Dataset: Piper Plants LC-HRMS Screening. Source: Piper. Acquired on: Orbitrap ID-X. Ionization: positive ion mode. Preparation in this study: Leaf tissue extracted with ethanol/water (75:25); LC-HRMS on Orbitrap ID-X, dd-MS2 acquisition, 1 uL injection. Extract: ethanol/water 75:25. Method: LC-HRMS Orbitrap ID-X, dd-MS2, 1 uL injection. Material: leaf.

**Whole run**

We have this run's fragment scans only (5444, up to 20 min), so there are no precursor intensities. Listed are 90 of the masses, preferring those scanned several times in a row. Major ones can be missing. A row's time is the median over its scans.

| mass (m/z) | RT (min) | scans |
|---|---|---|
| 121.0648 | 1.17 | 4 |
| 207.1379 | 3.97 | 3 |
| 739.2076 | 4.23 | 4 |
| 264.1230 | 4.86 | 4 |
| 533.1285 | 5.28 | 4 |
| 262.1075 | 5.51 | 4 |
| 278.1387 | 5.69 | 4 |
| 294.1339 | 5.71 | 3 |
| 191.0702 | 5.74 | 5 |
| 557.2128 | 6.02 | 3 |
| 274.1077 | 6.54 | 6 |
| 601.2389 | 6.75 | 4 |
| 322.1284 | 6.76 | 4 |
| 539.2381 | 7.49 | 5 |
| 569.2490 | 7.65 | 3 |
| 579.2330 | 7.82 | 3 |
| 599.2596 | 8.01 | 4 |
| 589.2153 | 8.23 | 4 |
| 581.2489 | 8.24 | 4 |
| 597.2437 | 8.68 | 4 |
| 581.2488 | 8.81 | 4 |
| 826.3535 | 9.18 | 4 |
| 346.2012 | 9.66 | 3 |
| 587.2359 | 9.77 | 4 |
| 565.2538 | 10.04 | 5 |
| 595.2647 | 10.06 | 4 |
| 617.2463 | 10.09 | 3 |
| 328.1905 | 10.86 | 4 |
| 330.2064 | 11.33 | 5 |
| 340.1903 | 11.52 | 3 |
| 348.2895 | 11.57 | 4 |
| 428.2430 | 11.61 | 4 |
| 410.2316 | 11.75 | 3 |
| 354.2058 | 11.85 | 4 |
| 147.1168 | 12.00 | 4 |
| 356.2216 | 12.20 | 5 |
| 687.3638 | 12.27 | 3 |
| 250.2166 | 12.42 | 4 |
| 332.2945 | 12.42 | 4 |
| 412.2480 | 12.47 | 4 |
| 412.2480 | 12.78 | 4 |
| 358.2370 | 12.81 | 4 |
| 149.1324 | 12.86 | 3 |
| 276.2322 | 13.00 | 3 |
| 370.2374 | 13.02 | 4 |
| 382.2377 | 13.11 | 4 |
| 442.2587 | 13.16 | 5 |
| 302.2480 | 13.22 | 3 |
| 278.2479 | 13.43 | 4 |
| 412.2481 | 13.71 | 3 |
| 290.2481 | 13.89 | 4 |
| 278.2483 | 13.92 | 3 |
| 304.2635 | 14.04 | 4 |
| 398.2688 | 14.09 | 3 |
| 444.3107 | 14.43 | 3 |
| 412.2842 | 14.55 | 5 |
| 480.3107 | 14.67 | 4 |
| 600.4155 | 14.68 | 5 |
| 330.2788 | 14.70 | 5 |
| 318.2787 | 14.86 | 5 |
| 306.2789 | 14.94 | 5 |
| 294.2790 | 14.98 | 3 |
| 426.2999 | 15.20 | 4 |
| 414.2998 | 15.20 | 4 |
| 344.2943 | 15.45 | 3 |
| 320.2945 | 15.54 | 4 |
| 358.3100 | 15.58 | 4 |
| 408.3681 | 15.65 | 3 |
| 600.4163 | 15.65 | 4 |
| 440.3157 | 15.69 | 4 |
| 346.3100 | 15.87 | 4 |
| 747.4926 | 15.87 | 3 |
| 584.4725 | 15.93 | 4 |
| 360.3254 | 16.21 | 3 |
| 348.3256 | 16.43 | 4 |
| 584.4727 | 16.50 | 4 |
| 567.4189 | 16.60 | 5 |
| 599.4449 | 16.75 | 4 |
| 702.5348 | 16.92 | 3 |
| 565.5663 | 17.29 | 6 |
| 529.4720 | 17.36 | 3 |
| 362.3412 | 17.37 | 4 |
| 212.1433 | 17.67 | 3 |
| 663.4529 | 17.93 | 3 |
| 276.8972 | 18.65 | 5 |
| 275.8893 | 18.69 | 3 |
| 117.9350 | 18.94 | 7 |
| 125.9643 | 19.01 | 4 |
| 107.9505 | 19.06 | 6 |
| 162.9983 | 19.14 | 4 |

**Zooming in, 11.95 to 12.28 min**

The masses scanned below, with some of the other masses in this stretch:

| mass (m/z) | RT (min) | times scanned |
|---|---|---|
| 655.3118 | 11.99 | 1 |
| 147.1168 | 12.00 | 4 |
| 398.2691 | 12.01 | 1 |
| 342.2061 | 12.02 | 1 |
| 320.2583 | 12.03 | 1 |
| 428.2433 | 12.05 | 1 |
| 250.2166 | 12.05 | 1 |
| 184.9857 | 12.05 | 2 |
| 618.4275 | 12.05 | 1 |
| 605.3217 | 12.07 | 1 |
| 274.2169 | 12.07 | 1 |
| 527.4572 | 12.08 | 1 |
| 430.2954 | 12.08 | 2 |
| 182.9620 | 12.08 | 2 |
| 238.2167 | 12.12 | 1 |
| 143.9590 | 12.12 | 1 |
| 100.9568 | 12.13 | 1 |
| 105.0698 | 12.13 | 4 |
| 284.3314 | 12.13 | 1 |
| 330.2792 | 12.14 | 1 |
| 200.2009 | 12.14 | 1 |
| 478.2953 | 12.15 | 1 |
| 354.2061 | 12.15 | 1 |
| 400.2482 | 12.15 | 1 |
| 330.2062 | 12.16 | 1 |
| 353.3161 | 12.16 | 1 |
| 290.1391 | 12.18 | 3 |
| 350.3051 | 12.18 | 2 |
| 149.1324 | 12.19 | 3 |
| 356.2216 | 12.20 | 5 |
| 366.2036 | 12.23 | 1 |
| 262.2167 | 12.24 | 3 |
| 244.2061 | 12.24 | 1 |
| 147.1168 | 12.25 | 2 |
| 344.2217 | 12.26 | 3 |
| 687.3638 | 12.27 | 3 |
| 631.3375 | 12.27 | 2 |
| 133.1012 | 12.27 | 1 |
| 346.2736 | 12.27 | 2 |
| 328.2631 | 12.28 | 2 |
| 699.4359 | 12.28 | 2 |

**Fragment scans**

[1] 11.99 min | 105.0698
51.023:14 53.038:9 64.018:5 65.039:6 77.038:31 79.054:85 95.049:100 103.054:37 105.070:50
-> The ion is C8H9+.

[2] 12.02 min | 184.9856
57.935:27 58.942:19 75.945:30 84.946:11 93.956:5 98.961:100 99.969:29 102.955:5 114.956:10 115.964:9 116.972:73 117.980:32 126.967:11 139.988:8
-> Likely inorganic or metal-containing ion. Estimated probability 0.80.

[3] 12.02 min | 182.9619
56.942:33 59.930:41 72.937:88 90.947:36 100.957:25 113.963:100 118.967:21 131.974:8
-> Likely inorganic or metal-containing ion. Estimated probability 0.80.

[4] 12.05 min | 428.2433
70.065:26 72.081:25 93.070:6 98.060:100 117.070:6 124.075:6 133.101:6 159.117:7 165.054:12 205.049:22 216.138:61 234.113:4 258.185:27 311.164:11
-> Best ion formula, uncertain: C25H34NO5+. Estimated probability 0.61.
Assigned peaks: 311.164: C20H23O3+ (loss of C5H11NO2) | 258.185: C17H24NO+ (loss of C8H10O4) | 216.138: C14H18NO+ | 205.049: C11H9O4+ | 165.054: C9H9O3+ | 159.117: C12H15+ | 133.101: C10H13+ | 124.075: C7H10NO+ | 117.070: C9H9+ | 98.060: C5H8NO+ | 93.070: C7H9+ | 72.081: C4H10N+ | 70.065: C4H8N+

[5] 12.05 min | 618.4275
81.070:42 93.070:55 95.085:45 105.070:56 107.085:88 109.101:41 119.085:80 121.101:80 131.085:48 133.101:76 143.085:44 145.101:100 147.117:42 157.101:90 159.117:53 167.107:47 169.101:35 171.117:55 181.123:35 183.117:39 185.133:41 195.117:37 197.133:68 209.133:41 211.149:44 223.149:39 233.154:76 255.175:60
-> Small ions: 171.117 C13H15+, 169.101 C13H13+, 167.107 C10H15O2+, 159.117 C12H15+, 157.101 C12H13+, 147.117 C11H15+, 145.101 C11H13+, 143.085 C11H11+, 133.101 C10H13+, 131.085 C10H11+, 121.101 C9H13+, 119.085 C9H11+, 109.101 C8H13+, 107.085 C8H11+, 105.070 C8H9+, 95.085 C7H11+, 93.070 C7H9+, 81.070 C6H9+. Ranked ion formulas (unconfirmed): C36H61NO5P+ 0.24. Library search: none.

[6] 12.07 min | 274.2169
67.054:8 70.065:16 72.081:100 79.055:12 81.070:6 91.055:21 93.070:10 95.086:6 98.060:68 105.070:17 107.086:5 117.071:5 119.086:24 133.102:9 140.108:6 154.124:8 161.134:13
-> Best ion formula, uncertain: C18H28NO+. A better scan would help confirm this. Estimated probability 0.69.
Assigned peaks: 119.086: C9H11+ (loss of C9H17NO) | 117.071: C9H9+ (loss of C9H19NO) | 107.086: C8H11+ (loss of C10H17NO) | 105.070: C8H9+ (loss of C10H19NO) | 98.060: C5H8NO+ (loss of C13H20) | 95.086: C7H11+ (loss of C11H17NO) | 93.070: C7H9+ (loss of C11H19NO) | 91.055: C7H7+ (loss of C11H21NO) | 81.070: C6H9+ (loss of C12H19NO) | 79.055: C6H7+ (loss of C12H21NO) | 72.081: C4H10N+ | 70.065: C4H8N+ | 67.054: C5H7+

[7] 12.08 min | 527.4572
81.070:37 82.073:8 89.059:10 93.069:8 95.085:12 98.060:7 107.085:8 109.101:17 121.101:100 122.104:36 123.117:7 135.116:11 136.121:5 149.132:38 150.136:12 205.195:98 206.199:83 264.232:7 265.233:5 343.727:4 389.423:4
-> Best ion formula, uncertain: C34H59N2O2+. Estimated probability 0.76.
Candidates for C17H29NO [2M+H]+, with the chance of each: CC(=O)NC1(C)CCC(C(C)=CC=CC(C)C)CC1, p=6% | CC(=O)NC12CCCC(C)(CCC3C1CC3(C)C)C2, p=4% | something else, p=90%
Assigned peaks: 264.232: C17H30NO+ | 205.195: C15H25+ | 149.132: C11H17+ | 135.116: C10H15+ | 123.117: C9H15+ | 121.101: C9H13+ | 109.101: C8H13+ | 107.085: C8H11+ | 98.060: C5H8NO+ | 95.085: C7H11+ | 93.069: C7H9+ | 81.070: C6H9+

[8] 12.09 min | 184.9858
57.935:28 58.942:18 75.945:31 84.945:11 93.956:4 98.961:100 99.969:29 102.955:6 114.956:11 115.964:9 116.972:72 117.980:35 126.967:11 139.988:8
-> Likely inorganic or metal-containing ion. Estimated probability 0.80.

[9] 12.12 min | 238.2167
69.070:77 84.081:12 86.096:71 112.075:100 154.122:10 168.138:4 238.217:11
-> Tentatively the lipid FA 10:1 amide of piperidine (C15H27NO, [M+H]+). Estimated probability 0.71.
Assigned peaks: 238.217: precursor | 168.138: C10H18NO+ (loss of C5H10) | 154.122: C9H16NO+ (loss of C6H12) | 112.075: C6H10NO+ (loss of C9H18) | 86.096: C5H12N+ (loss of C10H16O) | 84.081: C5H10N+ (loss of C10H18O) | 69.070: C5H9+ (loss of C10H19NO)

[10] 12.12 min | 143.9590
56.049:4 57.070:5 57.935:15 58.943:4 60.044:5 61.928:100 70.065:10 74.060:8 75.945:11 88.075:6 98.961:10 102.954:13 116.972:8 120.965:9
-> Likely inorganic or metal-containing ion. Estimated probability 0.80.

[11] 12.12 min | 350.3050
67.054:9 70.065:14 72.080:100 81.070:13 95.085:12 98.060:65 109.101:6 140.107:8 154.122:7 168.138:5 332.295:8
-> Ion C22H40NO2+, likely [M+H]+ of C22H39NO2; structure open. Estimated probability 0.96.
Assigned peaks: 332.295: C22H38NO+ (loss of H2O) | 168.138: C10H18NO+ (loss of C12H22O) | 154.122: C9H16NO+ (loss of C13H24O) | 140.107: C8H14NO+ | 109.101: C8H13+ | 98.060: C5H8NO+ | 95.085: C7H11+ | 81.070: C6H9+ | 72.080: C4H10N+ | 70.065: C4H8N+ | 67.054: C5H7+

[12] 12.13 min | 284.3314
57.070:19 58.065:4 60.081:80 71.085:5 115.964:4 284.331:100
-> Ion C19H42N+, likely [M]+ of C19H42N; structure open. Estimated probability 1.00.
Candidates for C19H42N [M]+, with the chance of each: cetrimonium, CCCCCCCCCCCCCCCC[N+](C)(C)C, p=18% | something else, p=82%
Assigned peaks: 284.331: precursor | 71.085: C5H11+ | 60.081: C3H10N+ | 58.065: C3H8N+ | 57.070: C4H9+

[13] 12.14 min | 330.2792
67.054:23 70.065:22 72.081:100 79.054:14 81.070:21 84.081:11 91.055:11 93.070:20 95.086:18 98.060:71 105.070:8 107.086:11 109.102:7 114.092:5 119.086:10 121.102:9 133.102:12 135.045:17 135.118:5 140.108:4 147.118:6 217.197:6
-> Tentatively the lipid FA 18:4 amide of pyrrolidine (C22H35NO, [M+H]+). Estimated probability 0.81.
Assigned peaks: 140.108: C8H14NO+ (loss of C14H22) | 133.102: C10H13+ (loss of C12H23NO) | 121.102: C9H13+ | 119.086: C9H11+ | 114.092: C6H12NO+ | 109.102: C8H13+ | 107.086: C8H11+ | 105.070: C8H9+ | 98.060: C5H8NO+ | 95.086: C7H11+ | 93.070: C7H9+ | 91.055: C7H7+ | 84.081: C5H10N+ | 81.070: C6H9+ | 79.054: C6H7+ | 72.081: C4H10N+ | 70.065: C4H8N+ | 67.054: C5H7+

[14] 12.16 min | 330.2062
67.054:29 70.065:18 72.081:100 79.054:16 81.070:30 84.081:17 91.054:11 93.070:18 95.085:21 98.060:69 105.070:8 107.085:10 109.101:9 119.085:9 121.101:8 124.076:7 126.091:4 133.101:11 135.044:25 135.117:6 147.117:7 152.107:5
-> Ion C20H28NO3+, likely [M+H]+ of C20H27NO3; structure open. Estimated probability 0.99.
Assigned peaks: 152.107: C9H14NO+ (loss of C11H14O2) | 147.117: C11H15+ (loss of C9H13NO3) | 135.117: C10H15+ (loss of C10H13NO3) | 135.044: C8H7O2+ (loss of C12H21NO) | 133.101: C10H13+ (loss of C10H15NO3) | 126.091: C7H12NO+ | 124.076: C7H10NO+ | 121.101: C9H13+ | 119.085: C9H11+ | 109.101: C8H13+ | 107.085: C8H11+ | 105.070: C8H9+ | 98.060: C5H8NO+ | 95.085: C7H11+ | 93.070: C7H9+ | 91.054: C7H7+ | 84.081: C5H10N+ | 81.070: C6H9+ | 79.054: C6H7+ | 72.081: C4H10N+ | 70.065: C4H8N+ | 67.054: C5H7+

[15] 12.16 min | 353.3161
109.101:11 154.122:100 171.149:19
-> Ion C21H41N2O2+, likely [M+H]+ of C21H40N2O2; structure open. Estimated probability 0.89.
Assigned peaks: 171.149: C9H19N2O+ (loss of C12H22O) | 154.122: C9H16NO+ (loss of C12H25NO) | 109.101: C8H13+

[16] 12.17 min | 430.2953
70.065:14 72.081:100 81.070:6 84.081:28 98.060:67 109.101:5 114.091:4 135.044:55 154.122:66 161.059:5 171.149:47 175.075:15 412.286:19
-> Ion C26H40NO4+, likely [M+H]+ of C26H39NO4; structure open. Estimated probability 0.96.
Assigned peaks: 175.075: C11H11O2+ | 161.059: C10H9O2+ | 154.122: C9H16NO+ | 135.044: C8H7O2+ | 114.091: C6H12NO+ | 109.101: C8H13+ | 98.060: C5H8NO+ | 84.081: C5H10N+ | 81.070: C6H9+ | 72.081: C4H10N+ | 70.065: C4H8N+

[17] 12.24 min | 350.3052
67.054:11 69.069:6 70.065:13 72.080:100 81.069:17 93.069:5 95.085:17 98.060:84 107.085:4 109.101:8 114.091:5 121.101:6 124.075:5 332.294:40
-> Ion C22H40NO2+, likely [M+H]+ of C22H39NO2; structure open. Estimated probability 0.95.
Assigned peaks: 332.294: C22H38NO+ (loss of H2O) | 124.075: C7H10NO+ | 121.101: C9H13+ | 114.091: C6H12NO+ | 109.101: C8H13+ | 107.085: C8H11+ | 98.060: C5H8NO+ | 95.085: C7H11+ | 93.069: C7H9+ | 81.069: C6H9+ | 72.080: C4H10N+ | 70.065: C4H8N+ | 69.069: C5H9+ | 67.054: C5H7+

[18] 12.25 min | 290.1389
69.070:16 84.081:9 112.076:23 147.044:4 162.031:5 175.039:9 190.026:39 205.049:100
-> Tentatively COc1cc2c(cc1C=CC(=O)N1CCCCC1)OCO2 or a related isomer (C16H19NO4, [M+H]+). Estimated probability 0.52.
Candidates for C16H19NO4 [M+H]+, with the chance of each: COc1cc2c(cc1C=CC(=O)N1CCCCC1)OCO2, p=40% | COc1cc(C=CC(=O)N2CCCCC2)cc2c1OCO2, p=4% | something else, p=56%
Assigned peaks: 205.049: C11H9O4+ (loss of C5H11N) | 190.026: C10H6O4+• | 175.039: C10H7O3+ (loss of C6H13NO) | 147.044: C9H7O2+ (loss of C7H13NO2) | 112.076: C6H10NO+ (loss of C10H10O3) | 84.081: C5H10N+ | 69.070: C5H9+

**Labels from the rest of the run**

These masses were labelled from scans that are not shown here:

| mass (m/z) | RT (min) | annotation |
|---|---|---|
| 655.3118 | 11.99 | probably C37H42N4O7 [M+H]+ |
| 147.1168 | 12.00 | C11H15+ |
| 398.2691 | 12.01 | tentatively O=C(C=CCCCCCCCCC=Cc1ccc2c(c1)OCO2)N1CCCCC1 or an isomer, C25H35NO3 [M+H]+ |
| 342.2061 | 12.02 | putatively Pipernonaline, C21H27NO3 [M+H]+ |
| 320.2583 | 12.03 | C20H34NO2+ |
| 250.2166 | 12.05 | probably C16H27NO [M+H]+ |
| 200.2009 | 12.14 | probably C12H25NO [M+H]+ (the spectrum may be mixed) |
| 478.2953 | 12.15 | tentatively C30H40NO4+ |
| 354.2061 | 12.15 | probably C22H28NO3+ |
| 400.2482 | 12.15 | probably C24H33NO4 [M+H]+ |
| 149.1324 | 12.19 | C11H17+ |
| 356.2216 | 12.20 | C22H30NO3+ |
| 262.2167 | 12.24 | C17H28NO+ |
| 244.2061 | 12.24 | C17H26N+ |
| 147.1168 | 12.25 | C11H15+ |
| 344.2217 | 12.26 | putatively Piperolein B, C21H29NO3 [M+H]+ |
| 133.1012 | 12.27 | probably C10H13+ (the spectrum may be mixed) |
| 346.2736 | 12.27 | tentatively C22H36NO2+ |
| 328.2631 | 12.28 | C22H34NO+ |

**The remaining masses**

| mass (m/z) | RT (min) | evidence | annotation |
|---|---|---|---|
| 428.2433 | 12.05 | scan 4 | tentatively C25H34NO5+ |
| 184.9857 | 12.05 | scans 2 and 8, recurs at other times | probably an inorganic or metal-containing ion (perhaps background, or a peak's tail) |
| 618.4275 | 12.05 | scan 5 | unknown |
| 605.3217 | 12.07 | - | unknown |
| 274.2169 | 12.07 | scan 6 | tentatively C18H28NO+ |
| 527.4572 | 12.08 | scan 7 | tentatively C34H59N2O2+ |
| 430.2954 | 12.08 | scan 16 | probably C26H39NO4 [M+H]+ |
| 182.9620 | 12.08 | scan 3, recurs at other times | probably an inorganic or metal-containing ion (perhaps background, or a peak's tail) |
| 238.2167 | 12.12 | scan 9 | tentatively FA 10:1 amide of piperidine, C15H27NO [M+H]+ |
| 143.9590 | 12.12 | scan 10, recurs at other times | probably an inorganic or metal-containing ion (perhaps background, or a peak's tail) |
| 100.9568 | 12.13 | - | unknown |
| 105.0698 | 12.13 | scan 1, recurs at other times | probably C8H9+ (perhaps background, or a peak's tail) |
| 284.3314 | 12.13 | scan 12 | probably C19H42N [M]+ |
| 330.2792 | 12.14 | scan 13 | tentatively FA 18:4 amide of pyrrolidine, C22H35NO [M+H]+ |
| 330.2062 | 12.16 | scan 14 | probably C20H27NO3 [M+H]+ |
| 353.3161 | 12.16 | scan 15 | probably C21H40N2O2 [M+H]+ |
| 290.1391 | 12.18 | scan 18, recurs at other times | tentatively COc1cc2c(cc1C=CC(=O)N1CCCCC1)OCO2 or an isomer, C16H19NO4 [M+H]+ (perhaps background, or a peak's tail) |
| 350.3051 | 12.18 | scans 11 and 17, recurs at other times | probably C22H39NO2 [M+H]+ (perhaps background, or a peak's tail) |
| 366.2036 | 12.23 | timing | probably [M+Na]+ of the molecule that gives 344.2217 (putatively Piperolein B) |
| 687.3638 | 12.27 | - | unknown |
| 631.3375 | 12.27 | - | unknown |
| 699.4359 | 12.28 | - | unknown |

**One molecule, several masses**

- At 12.26 min, 2 masses probably come from one molecule, putatively Piperolein B (C21H29NO3): 344.2217 [M+H]+ and 366.2036 [M+Na]+.